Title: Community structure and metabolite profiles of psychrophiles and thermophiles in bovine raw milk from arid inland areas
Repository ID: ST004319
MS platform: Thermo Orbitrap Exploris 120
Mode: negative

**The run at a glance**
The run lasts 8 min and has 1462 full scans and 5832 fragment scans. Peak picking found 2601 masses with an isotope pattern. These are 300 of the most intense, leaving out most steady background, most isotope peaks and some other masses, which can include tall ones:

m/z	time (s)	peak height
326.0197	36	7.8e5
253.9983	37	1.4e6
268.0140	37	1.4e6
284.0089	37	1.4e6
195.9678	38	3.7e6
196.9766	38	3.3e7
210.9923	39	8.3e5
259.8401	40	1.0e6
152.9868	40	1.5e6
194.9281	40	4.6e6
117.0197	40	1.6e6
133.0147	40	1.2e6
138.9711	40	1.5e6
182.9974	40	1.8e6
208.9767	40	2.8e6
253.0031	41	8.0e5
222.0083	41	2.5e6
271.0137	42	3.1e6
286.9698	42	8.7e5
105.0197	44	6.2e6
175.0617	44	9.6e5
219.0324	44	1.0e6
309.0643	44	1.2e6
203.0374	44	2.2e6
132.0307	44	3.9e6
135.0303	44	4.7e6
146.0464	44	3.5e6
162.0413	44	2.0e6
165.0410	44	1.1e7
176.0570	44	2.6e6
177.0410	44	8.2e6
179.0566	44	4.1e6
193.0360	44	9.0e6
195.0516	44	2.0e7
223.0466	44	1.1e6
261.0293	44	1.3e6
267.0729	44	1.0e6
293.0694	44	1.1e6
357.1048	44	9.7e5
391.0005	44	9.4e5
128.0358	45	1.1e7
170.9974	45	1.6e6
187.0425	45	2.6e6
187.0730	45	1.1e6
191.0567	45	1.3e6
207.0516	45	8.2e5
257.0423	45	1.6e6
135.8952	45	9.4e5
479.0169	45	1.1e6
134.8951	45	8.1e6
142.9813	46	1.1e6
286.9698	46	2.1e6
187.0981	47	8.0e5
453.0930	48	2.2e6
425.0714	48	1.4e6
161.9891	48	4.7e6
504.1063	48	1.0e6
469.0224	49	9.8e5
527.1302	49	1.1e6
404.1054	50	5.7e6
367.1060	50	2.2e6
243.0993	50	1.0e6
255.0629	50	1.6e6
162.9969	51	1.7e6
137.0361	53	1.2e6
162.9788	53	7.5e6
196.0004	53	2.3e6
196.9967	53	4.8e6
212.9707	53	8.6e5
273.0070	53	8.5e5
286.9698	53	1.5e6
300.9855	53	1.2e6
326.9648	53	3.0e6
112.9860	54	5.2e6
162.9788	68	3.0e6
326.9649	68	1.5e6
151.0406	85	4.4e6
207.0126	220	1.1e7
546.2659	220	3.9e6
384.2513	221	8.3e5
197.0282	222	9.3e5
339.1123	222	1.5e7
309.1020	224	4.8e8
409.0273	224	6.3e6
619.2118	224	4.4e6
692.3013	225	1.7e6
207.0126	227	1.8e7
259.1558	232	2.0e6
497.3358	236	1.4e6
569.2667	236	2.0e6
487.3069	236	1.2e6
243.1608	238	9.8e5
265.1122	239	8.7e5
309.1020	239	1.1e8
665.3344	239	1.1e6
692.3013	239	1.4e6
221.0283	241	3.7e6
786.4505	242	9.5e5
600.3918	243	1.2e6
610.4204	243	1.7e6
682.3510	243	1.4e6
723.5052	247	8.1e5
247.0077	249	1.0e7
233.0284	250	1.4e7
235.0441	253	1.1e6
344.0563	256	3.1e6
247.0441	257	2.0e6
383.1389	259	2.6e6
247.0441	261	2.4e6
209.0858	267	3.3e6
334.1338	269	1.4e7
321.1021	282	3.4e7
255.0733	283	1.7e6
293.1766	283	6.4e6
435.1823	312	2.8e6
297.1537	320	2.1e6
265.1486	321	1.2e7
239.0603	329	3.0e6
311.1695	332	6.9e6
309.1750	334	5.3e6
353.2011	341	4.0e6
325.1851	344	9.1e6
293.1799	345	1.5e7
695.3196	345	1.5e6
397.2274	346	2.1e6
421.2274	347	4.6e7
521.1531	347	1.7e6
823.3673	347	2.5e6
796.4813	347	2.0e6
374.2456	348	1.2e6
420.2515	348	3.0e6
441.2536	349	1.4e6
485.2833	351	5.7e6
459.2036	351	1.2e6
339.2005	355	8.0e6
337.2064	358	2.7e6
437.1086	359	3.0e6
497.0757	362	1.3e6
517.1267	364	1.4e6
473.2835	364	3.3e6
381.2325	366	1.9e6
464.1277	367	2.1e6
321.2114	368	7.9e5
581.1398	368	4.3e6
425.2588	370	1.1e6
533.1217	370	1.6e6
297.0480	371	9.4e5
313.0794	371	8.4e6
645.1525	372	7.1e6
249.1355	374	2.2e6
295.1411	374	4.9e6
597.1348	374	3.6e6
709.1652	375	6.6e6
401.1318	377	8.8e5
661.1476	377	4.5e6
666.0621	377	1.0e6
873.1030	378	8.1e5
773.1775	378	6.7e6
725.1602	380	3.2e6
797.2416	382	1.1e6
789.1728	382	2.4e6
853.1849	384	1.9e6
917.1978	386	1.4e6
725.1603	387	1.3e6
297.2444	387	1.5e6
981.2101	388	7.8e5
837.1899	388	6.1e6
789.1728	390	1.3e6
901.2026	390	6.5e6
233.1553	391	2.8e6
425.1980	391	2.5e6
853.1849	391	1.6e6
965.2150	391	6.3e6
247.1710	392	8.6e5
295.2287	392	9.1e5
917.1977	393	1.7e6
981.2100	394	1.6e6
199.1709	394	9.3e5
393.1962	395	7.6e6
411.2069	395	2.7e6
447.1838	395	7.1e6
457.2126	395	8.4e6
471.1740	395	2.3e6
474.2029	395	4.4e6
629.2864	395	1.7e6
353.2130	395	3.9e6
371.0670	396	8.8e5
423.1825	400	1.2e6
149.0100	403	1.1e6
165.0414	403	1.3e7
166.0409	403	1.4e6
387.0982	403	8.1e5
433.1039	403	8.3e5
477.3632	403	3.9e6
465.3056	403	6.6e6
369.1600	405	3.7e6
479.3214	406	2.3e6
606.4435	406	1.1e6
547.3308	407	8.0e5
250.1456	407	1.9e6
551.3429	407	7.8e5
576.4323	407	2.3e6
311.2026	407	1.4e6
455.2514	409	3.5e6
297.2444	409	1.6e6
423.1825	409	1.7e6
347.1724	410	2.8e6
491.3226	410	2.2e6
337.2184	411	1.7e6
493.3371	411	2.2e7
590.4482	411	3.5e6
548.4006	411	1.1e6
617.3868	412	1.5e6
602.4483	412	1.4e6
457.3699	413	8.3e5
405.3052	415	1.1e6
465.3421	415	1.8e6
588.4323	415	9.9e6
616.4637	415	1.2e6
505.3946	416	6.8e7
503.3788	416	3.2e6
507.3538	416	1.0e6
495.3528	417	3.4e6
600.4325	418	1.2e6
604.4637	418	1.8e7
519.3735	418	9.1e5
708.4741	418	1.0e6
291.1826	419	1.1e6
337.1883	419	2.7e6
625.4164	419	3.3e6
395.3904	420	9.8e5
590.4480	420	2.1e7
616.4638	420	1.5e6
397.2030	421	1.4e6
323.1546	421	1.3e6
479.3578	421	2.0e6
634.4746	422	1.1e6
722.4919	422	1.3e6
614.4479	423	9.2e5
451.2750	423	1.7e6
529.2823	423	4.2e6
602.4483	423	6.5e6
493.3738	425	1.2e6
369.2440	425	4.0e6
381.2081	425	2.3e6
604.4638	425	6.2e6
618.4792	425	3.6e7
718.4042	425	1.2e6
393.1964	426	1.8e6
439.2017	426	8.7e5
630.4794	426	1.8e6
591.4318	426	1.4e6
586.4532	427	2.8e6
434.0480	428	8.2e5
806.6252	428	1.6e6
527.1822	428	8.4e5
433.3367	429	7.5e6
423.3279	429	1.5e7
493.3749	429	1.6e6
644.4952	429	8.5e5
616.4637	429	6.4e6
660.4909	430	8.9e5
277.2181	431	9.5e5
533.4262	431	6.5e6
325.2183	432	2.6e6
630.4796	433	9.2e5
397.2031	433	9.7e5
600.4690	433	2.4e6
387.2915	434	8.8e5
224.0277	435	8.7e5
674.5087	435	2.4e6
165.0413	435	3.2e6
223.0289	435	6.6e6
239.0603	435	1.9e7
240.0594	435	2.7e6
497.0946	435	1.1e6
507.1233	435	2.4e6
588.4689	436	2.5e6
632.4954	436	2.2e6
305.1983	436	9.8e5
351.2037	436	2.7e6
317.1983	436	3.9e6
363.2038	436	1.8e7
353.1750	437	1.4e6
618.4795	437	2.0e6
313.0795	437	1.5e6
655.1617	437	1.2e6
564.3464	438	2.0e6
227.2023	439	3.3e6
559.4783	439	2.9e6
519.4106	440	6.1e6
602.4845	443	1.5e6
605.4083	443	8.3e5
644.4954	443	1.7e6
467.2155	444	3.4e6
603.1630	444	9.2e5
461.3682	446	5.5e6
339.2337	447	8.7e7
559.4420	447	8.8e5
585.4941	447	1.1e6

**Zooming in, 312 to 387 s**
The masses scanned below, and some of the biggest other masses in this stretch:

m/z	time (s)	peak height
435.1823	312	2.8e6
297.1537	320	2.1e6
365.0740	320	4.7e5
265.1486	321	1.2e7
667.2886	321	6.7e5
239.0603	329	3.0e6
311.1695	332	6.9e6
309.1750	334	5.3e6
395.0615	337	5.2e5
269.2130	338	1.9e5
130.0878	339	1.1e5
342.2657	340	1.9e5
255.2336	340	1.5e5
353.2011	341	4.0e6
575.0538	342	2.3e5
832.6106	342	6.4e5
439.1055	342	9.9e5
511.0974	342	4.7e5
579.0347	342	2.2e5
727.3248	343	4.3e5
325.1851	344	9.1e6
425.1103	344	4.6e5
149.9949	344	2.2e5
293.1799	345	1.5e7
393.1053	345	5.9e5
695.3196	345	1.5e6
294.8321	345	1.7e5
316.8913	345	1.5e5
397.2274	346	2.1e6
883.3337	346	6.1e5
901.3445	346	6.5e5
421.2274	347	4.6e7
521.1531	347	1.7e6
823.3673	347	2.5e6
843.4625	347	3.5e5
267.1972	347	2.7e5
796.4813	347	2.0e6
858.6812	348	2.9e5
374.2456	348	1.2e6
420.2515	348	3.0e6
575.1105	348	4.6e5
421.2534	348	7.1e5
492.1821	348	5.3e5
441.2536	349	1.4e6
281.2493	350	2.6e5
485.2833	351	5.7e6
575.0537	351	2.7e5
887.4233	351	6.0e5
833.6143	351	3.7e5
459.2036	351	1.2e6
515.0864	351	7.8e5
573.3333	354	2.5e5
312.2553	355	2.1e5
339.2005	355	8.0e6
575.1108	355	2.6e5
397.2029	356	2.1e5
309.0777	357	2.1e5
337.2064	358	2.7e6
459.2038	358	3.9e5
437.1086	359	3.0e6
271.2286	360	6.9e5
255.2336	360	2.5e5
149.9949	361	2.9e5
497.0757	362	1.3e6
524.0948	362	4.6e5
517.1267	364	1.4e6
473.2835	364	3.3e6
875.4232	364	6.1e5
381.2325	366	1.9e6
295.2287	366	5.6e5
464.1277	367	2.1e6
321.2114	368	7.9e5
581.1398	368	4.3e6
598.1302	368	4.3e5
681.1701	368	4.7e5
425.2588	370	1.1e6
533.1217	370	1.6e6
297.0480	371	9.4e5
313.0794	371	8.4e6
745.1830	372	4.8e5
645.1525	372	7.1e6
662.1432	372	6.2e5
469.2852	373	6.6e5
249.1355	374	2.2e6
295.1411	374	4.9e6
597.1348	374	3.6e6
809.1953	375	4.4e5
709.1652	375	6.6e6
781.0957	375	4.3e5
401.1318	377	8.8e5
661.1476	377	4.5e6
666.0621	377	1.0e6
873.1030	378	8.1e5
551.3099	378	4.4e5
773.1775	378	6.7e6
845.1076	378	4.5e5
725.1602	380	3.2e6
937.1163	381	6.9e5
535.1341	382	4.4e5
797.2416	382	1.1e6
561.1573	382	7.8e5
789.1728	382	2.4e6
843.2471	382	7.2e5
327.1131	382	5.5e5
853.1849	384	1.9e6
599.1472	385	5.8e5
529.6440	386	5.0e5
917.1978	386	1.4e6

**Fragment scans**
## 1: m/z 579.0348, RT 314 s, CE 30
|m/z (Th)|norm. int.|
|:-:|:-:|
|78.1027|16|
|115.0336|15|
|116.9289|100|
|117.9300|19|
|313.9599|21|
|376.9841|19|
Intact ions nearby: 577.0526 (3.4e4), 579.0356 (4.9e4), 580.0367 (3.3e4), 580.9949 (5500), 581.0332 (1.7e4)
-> Reads as inorganic or metal-containing ion.

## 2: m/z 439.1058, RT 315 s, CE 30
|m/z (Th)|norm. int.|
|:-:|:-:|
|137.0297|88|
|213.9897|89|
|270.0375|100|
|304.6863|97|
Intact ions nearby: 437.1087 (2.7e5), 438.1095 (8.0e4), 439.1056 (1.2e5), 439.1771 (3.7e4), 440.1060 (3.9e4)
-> Ion formula probably C23H20ClN2O5-. A better scan would help confirm this.

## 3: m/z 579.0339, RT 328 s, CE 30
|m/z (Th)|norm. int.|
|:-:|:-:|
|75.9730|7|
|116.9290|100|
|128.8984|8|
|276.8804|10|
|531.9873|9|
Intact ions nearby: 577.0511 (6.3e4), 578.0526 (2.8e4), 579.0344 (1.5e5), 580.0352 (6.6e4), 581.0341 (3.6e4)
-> Reads as inorganic or metal-containing ion.

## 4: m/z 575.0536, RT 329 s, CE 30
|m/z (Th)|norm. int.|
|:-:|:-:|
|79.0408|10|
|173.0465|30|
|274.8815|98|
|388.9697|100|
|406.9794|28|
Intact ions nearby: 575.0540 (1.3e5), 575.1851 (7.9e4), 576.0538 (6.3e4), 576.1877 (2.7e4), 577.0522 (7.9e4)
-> Reads as inorganic or metal-containing ion.

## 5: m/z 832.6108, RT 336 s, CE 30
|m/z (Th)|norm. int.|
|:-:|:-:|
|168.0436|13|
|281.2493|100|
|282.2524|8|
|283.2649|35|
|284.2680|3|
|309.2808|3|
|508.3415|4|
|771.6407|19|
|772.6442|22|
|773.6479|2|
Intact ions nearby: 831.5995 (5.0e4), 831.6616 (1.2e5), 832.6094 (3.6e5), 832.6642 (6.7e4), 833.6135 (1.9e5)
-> [M+HCOO]- of PC 36:1, C44H86NO8P.
Annotated peaks: 168.0436 = C4H11NO4P-; 281.2493 = C18H33O2-; 283.2649 = C18H35O2-; 508.3415 = C25H51NO7P-

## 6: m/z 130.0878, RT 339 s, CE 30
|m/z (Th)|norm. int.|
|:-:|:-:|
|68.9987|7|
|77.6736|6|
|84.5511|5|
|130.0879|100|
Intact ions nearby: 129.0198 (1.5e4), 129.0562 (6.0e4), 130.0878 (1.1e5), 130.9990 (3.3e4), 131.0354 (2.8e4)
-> The ion is C6H12NO2-. A better scan would help confirm this.

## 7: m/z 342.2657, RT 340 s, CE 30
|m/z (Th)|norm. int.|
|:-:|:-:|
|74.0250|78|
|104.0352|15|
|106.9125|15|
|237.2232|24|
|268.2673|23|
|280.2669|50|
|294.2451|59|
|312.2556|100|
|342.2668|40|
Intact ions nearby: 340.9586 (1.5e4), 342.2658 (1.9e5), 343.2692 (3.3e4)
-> Likely Ser-C16:0, CCCCCCCCCCCCCCCC(=O)NC(CO)C(=O)O or a close isomer (C19H37NO4, [M-H]-).
Annotated peaks: 74.0250 = C2H4NO2-; 104.0352 = C3H6NO3-; 237.2232 = C16H29O-; 280.2669 = C18H34NO-; 294.2451 = C18H32NO2-; 312.2556 = C18H34NO3-; 342.2668 = C19H36NO4- precursor

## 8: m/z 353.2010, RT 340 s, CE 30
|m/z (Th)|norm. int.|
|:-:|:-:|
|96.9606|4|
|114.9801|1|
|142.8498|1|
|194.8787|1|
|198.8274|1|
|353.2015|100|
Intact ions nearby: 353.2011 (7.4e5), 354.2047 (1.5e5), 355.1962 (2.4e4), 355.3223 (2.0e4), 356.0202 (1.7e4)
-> Likely formula C16H34O6S ([M-H]-, ion C16H33O6S-).
Annotated peaks: 96.9606 = HO4S-; 353.2015 = C16H33O6S- precursor

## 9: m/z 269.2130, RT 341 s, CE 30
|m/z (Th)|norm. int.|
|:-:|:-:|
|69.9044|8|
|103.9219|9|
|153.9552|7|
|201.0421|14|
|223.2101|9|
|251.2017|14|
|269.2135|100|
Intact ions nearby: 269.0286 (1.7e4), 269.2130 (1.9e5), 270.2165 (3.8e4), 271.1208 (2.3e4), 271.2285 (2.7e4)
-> Ion formula probably C16H29O3-.

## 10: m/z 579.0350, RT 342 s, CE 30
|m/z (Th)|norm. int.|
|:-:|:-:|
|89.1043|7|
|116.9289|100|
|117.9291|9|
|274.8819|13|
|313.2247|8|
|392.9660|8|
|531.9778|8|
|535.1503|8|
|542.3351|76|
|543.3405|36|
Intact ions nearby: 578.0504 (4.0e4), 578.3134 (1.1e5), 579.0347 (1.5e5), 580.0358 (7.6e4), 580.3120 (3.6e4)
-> Reads as inorganic or metal-containing ion. A better scan would help confirm this.

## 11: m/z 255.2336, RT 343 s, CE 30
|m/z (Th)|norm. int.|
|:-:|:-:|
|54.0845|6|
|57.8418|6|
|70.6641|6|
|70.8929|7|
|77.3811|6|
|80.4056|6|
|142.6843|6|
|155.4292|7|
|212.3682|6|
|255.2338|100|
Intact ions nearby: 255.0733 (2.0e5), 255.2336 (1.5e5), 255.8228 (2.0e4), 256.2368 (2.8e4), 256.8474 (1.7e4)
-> The ion is C16H31O2-. A better scan would help confirm this. The spectrum may be mixed.

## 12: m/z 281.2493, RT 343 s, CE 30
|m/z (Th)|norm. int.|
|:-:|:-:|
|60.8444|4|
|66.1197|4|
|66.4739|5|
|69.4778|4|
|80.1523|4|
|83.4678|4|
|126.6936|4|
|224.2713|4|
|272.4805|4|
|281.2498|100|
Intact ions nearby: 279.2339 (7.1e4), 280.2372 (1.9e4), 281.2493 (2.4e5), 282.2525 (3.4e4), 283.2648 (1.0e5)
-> The ion is C18H33O2-. A better scan would help confirm this.

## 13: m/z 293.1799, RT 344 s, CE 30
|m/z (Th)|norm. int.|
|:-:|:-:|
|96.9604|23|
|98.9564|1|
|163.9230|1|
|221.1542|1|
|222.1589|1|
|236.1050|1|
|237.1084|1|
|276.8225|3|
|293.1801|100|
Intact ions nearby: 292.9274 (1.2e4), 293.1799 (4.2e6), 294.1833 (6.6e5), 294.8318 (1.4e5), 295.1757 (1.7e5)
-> [M-H]- of C14H30O4S; a weak lead is Myristyl sulfate, CCCCCCCCCCCCCCOS(=O)(=O)O or something close to it. Likely class: Organic sulfuric acids and derivatives. A better scan would help confirm this.
Annotated peaks: 96.9604 = HO4S-; 293.1801 = C14H29O4S- precursor

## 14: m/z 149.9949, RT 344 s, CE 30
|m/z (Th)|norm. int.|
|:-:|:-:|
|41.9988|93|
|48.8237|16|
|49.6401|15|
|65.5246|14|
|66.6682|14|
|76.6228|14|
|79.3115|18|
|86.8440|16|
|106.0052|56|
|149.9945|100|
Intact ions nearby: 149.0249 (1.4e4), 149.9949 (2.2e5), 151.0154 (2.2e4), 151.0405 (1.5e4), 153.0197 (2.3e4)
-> Likely formula C5HN3O3 ([M-H]-, ion C5N3O3-).

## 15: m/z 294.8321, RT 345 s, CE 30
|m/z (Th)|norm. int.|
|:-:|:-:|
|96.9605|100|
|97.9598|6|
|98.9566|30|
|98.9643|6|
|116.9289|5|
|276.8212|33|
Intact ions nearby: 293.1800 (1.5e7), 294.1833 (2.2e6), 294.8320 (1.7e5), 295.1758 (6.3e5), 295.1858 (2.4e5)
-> Reads as inorganic or metal-containing ion. A better scan would help confirm this. The spectrum may be mixed.

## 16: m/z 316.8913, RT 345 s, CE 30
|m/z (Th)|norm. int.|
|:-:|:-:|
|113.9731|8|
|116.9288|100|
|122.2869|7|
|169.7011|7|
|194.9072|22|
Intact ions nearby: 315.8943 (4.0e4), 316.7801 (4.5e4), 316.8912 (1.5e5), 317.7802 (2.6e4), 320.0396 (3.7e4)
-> Reads as inorganic or metal-containing ion. A better scan would help confirm this.

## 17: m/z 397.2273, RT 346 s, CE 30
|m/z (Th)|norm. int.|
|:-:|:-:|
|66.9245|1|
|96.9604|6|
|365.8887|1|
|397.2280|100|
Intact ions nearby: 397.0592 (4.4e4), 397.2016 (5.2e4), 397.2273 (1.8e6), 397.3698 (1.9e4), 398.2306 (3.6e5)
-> Likely formula C18H38O7S ([M-H]-, ion C18H37O7S-).
Annotated peaks: 96.9604 = HO4S-; 397.2280 = C18H37O7S- precursor

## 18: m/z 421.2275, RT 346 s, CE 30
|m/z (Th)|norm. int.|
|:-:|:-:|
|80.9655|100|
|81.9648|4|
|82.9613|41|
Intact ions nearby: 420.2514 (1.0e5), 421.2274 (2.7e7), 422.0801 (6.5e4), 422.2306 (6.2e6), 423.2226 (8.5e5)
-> Likely formula C20H38O7S ([M-H]-, ion C20H37O7S-).
Chance of each structure for C20H38O7S [M-H]-: Docusate, CCCCC(CC)COC(=O)CC(C(=O)OCC(CC)CCCC)S(=O)(=O)O 0.21; 1,4-dioctoxy-1,4-dioxobutane-2-sulfonic acid, CCCCCCCCOC(=O)CC(C(=O)OCCCCCCCC)S(=O)(=O)O 0.06; other 0.73
Annotated peaks: 80.9655 = HO3S-

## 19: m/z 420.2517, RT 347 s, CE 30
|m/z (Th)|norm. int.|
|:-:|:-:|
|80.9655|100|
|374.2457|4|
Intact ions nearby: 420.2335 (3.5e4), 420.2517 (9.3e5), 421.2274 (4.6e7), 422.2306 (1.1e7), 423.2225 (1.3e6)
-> Ion formula probably C22H34N3O5-. A better scan would help confirm this. Some main peaks are unassigned, so the spectrum may be mixed.

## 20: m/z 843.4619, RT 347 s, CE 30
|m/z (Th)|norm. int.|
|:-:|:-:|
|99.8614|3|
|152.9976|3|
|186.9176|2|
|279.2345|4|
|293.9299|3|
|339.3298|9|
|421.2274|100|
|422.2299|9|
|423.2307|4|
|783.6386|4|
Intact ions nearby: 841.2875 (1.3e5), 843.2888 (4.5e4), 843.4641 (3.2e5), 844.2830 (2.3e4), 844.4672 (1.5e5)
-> Elutes with scan 18, and the two masses fit one molecule, C20H38O7S, as [M-H]- there and [2M-H]- here. So this ion is probably C40H75O14S2-.
Annotated peaks: 279.2345 = C18H31O2-

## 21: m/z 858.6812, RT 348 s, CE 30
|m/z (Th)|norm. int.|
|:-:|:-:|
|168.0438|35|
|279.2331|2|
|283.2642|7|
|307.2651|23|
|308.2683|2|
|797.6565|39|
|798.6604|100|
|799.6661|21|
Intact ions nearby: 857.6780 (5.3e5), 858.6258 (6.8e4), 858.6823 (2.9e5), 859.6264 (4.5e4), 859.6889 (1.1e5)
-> The ion is C48H94N2O8P-. The selected precursor is its M+1 isotope peak.

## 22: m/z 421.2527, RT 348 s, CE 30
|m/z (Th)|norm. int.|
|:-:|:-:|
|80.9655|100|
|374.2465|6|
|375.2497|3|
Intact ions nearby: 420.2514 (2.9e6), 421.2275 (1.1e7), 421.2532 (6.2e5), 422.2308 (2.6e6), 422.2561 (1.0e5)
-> Ion formula probably C22H34N3O5-. The selected precursor is its M+1 isotope peak. The spectrum may be mixed.

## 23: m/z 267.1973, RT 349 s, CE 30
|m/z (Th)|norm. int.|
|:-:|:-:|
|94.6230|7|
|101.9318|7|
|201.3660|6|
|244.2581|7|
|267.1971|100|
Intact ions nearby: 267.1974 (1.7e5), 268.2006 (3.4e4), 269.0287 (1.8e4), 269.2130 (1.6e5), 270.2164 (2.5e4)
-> The ion is C16H27O3-. A better scan would help confirm this.

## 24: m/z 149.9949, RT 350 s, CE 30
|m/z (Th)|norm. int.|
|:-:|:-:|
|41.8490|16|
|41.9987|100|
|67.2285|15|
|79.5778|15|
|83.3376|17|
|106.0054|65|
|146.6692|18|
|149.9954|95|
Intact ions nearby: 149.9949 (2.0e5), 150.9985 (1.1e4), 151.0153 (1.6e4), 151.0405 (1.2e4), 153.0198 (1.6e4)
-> Likely formula C5HN3O3 ([M-H]-, ion C5N3O3-).

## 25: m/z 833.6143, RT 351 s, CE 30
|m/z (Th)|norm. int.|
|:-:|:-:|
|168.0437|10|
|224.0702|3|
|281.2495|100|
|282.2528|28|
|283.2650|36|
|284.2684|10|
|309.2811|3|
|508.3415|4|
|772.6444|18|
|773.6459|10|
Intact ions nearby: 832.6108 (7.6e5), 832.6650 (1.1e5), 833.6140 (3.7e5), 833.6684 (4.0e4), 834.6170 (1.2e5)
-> [M+HCOO]- of PC 36:1, C44H86NO8P. The selected precursor is its M+1 isotope peak.

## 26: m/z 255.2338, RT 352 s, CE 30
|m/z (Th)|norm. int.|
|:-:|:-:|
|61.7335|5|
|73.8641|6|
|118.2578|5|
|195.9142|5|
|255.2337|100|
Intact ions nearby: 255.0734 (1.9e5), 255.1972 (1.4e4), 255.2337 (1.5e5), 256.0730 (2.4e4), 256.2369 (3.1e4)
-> The ion is C16H31O2-. A better scan would help confirm this. The spectrum may be mixed.

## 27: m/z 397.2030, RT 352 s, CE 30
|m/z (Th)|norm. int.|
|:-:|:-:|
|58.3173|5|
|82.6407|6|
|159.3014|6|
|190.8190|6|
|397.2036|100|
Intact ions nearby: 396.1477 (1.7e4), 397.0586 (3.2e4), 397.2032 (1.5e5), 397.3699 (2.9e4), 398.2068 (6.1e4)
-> Ion formula probably C24H29O5-. A better scan would help confirm this.

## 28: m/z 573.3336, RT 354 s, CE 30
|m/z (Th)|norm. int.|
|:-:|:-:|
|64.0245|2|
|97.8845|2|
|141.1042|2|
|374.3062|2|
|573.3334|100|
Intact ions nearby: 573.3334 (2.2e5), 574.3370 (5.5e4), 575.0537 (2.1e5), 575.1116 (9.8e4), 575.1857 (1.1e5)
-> Ion formula probably C26H53O11S-. A better scan would help confirm this.

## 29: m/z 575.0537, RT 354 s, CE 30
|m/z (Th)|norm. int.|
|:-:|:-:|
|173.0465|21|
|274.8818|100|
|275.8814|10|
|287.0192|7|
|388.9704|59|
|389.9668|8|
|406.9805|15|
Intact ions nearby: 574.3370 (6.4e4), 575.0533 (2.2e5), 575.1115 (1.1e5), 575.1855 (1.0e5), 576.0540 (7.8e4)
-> Reads as inorganic or metal-containing ion. The spectrum may be mixed.

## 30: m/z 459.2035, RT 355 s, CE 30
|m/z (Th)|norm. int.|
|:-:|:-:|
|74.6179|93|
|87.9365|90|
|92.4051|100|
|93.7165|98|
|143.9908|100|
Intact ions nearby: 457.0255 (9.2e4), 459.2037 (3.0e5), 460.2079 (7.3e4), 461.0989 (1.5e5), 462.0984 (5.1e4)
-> Ion formula probably C25H31O8-. A better scan would help confirm this. Some main peaks are unassigned, so the spectrum may be mixed.

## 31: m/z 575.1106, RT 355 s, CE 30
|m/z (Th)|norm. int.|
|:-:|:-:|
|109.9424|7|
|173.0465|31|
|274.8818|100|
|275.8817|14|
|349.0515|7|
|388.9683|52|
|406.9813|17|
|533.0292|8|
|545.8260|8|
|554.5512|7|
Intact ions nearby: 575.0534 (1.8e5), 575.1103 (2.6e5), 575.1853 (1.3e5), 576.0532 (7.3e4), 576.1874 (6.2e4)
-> Reads as inorganic or metal-containing ion. The spectrum may be mixed.

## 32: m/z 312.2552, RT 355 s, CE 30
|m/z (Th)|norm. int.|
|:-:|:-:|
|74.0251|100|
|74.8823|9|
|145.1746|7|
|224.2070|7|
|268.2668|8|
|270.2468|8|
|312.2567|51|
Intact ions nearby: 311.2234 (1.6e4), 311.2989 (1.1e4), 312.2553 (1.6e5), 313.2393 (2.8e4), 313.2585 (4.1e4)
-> [M-H]- of C18H35NO3; a weak lead is N-palmitoylglycine, CCCCCCCCCCCCCCCC(=O)NCC(=O)O or something close to it.
Annotated peaks: 74.0251 = C2H4NO2-; 268.2668 = C17H34NO-; 312.2567 = C18H34NO3- precursor

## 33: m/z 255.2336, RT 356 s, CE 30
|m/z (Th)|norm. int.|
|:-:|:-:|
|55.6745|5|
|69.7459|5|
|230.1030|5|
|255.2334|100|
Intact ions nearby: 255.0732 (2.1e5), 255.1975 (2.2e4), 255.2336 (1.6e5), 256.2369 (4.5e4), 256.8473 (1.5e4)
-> Ion formula probably C16H31O2-. A better scan would help confirm this. The spectrum may be mixed.

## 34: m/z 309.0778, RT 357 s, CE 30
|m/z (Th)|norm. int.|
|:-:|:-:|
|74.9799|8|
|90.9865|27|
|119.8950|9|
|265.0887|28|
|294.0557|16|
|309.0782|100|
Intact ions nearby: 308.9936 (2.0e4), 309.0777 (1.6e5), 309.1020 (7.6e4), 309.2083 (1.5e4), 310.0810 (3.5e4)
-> Likely formula C18H14O5 ([M-H]-, ion C18H13O5-).

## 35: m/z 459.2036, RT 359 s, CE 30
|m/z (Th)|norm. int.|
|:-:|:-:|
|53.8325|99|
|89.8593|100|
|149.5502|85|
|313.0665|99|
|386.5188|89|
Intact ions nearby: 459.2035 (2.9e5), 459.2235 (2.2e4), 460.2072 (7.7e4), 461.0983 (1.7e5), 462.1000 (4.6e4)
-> The ion is C25H31O8-. A better scan would help confirm this. Some main peaks are unassigned, so the spectrum may be mixed.

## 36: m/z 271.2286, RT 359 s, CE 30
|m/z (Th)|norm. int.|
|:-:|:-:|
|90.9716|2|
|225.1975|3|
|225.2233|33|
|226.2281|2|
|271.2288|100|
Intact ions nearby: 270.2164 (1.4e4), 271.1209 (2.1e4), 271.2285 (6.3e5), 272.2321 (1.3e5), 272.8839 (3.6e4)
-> The ion is C16H31O3-.
Annotated peaks: 225.2233 = C15H29O-; 271.2288 = C16H31O3- precursor

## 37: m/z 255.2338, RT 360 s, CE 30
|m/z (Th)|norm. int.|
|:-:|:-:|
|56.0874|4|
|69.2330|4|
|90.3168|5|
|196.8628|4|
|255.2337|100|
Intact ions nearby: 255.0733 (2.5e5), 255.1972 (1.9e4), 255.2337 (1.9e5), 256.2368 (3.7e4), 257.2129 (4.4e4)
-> Ion formula probably C16H31O2-. A better scan would help confirm this. The spectrum may be mixed.

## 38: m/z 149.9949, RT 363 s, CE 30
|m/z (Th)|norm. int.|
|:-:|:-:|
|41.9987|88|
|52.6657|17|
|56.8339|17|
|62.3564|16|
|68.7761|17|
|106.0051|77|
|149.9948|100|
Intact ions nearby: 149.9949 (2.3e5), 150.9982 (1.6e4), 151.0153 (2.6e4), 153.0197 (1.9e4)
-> Likely formula C5HN3O3 ([M-H]-, ion C5N3O3-).

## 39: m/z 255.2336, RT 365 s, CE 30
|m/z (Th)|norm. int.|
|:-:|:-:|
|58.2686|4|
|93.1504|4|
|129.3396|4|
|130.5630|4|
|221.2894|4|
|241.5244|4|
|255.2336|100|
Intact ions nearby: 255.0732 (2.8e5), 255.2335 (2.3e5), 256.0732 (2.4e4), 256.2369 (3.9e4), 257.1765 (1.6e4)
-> Ion formula probably C16H31O2-. A better scan would help confirm this. The spectrum may be mixed.

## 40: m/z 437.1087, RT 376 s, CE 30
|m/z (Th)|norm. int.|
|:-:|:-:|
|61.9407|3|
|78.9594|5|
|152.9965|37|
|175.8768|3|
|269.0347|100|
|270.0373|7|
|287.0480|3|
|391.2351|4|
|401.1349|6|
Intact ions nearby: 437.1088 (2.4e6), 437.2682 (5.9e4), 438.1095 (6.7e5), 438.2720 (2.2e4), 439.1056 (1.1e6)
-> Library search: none. Candidate ion formulas, none certain: C14H22N4O10P-, score 0.45.

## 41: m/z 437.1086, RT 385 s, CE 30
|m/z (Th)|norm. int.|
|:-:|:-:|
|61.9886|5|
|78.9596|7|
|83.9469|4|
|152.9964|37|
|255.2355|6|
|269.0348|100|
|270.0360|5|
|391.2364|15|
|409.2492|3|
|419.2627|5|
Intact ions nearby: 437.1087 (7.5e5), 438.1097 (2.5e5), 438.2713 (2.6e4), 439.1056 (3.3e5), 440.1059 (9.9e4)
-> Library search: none. Candidate ion formulas, none certain: C14H22N4O10P-, score 0.29.

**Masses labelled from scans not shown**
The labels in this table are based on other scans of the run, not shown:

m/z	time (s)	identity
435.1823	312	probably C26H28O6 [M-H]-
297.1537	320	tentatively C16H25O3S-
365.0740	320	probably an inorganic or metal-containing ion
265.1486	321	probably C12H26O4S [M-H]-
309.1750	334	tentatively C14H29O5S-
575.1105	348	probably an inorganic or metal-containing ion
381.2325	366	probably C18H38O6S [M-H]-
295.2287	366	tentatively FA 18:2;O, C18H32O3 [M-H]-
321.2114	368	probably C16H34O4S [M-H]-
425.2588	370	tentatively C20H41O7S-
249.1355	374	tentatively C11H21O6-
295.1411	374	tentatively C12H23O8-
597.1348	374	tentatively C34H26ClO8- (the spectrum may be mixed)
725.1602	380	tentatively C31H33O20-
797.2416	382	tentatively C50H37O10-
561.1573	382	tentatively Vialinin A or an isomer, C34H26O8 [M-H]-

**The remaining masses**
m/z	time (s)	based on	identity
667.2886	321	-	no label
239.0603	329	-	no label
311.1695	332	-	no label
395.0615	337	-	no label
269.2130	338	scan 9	tentatively C16H29O3-
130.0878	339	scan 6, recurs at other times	probably C6H12NO2- (perhaps background, or a peak's tail)
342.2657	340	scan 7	likely Ser-C16:0 or an isomer, C19H37NO4 [M-H]-
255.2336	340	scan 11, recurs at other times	probably C16H31O2- (the spectrum may be mixed) (perhaps background, or a peak's tail)
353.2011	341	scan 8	probably C16H34O6S [M-H]-
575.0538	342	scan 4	probably an inorganic or metal-containing ion
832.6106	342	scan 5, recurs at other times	PC 36:1, C44H86NO8P [M+HCOO]- (perhaps background, or a peak's tail)
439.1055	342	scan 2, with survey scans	probably an isotope peak of 437.1086, and not the ion that its scan alone suggests
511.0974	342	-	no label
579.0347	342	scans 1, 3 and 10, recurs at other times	probably an inorganic or metal-containing ion (perhaps background, or a peak's tail)
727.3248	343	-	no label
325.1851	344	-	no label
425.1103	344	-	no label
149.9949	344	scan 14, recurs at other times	probably C5HN3O3 [M-H]- (perhaps background, or a peak's tail)
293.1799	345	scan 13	tentatively Myristyl sulfate or an isomer, C14H30O4S [M-H]-, usually a lab contaminant
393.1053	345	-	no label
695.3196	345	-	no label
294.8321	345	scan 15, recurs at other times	probably an inorganic or metal-containing ion (perhaps background, or a peak's tail)
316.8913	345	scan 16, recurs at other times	probably an inorganic or metal-containing ion (perhaps background, or a peak's tail)
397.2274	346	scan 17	probably C18H38O7S [M-H]-
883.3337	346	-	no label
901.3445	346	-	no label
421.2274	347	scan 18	probably C20H38O7S [M-H]-
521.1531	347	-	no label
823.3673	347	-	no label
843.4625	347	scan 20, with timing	probably [2M-H]- of the molecule that gives 421.2274 (C20H38O7S)
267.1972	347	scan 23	probably C16H27O3-
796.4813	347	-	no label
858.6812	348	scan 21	perhaps an isotope peak of C48H94N2O8P-
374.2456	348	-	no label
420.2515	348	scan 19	tentatively C22H34N3O5- (the spectrum may be mixed)
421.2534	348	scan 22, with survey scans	probably an isotope peak of 420.2515
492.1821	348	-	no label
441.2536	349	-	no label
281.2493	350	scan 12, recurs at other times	probably C18H33O2- (perhaps background, or a peak's tail)
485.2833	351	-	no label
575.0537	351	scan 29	probably an inorganic or metal-containing ion
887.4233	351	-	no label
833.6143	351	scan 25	perhaps an isotope peak of C45H87NO10P-
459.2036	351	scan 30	tentatively C25H31O8- (the spectrum may be mixed)
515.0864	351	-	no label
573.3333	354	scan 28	tentatively C26H53O11S-
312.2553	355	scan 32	tentatively N-palmitoylglycine or an isomer, C18H35NO3 [M-H]-
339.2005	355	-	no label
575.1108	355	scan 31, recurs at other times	probably an inorganic or metal-containing ion (perhaps background, or a peak's tail)
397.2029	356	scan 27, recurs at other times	tentatively C24H29O5- (perhaps background, or a peak's tail)
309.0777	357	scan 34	probably C18H14O5 [M-H]-
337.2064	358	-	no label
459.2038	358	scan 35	probably C25H31O8- (the spectrum may be mixed)
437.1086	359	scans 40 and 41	no label
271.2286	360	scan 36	C16H31O3-
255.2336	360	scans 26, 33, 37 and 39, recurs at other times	probably C16H31O2- (the spectrum may be mixed) (perhaps background, or a peak's tail)
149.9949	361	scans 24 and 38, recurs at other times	probably C5HN3O3 [M-H]- (perhaps background, or a peak's tail)
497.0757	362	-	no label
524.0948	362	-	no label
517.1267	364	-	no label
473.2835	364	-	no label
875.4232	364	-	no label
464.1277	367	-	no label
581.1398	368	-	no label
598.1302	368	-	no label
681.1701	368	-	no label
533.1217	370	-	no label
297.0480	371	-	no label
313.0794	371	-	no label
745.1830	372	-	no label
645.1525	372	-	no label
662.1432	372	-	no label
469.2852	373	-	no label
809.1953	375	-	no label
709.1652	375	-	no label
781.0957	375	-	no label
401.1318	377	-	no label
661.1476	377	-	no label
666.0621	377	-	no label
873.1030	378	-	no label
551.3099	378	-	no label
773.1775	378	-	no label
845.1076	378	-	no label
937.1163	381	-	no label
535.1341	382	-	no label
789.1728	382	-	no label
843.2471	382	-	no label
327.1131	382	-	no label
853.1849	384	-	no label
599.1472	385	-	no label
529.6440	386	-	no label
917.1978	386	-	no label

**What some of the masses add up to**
- At 347 s, 2 masses probably come from one molecule, C20H38O7S: 421.2274 [M-H]- and 843.4625 [2M-H]-.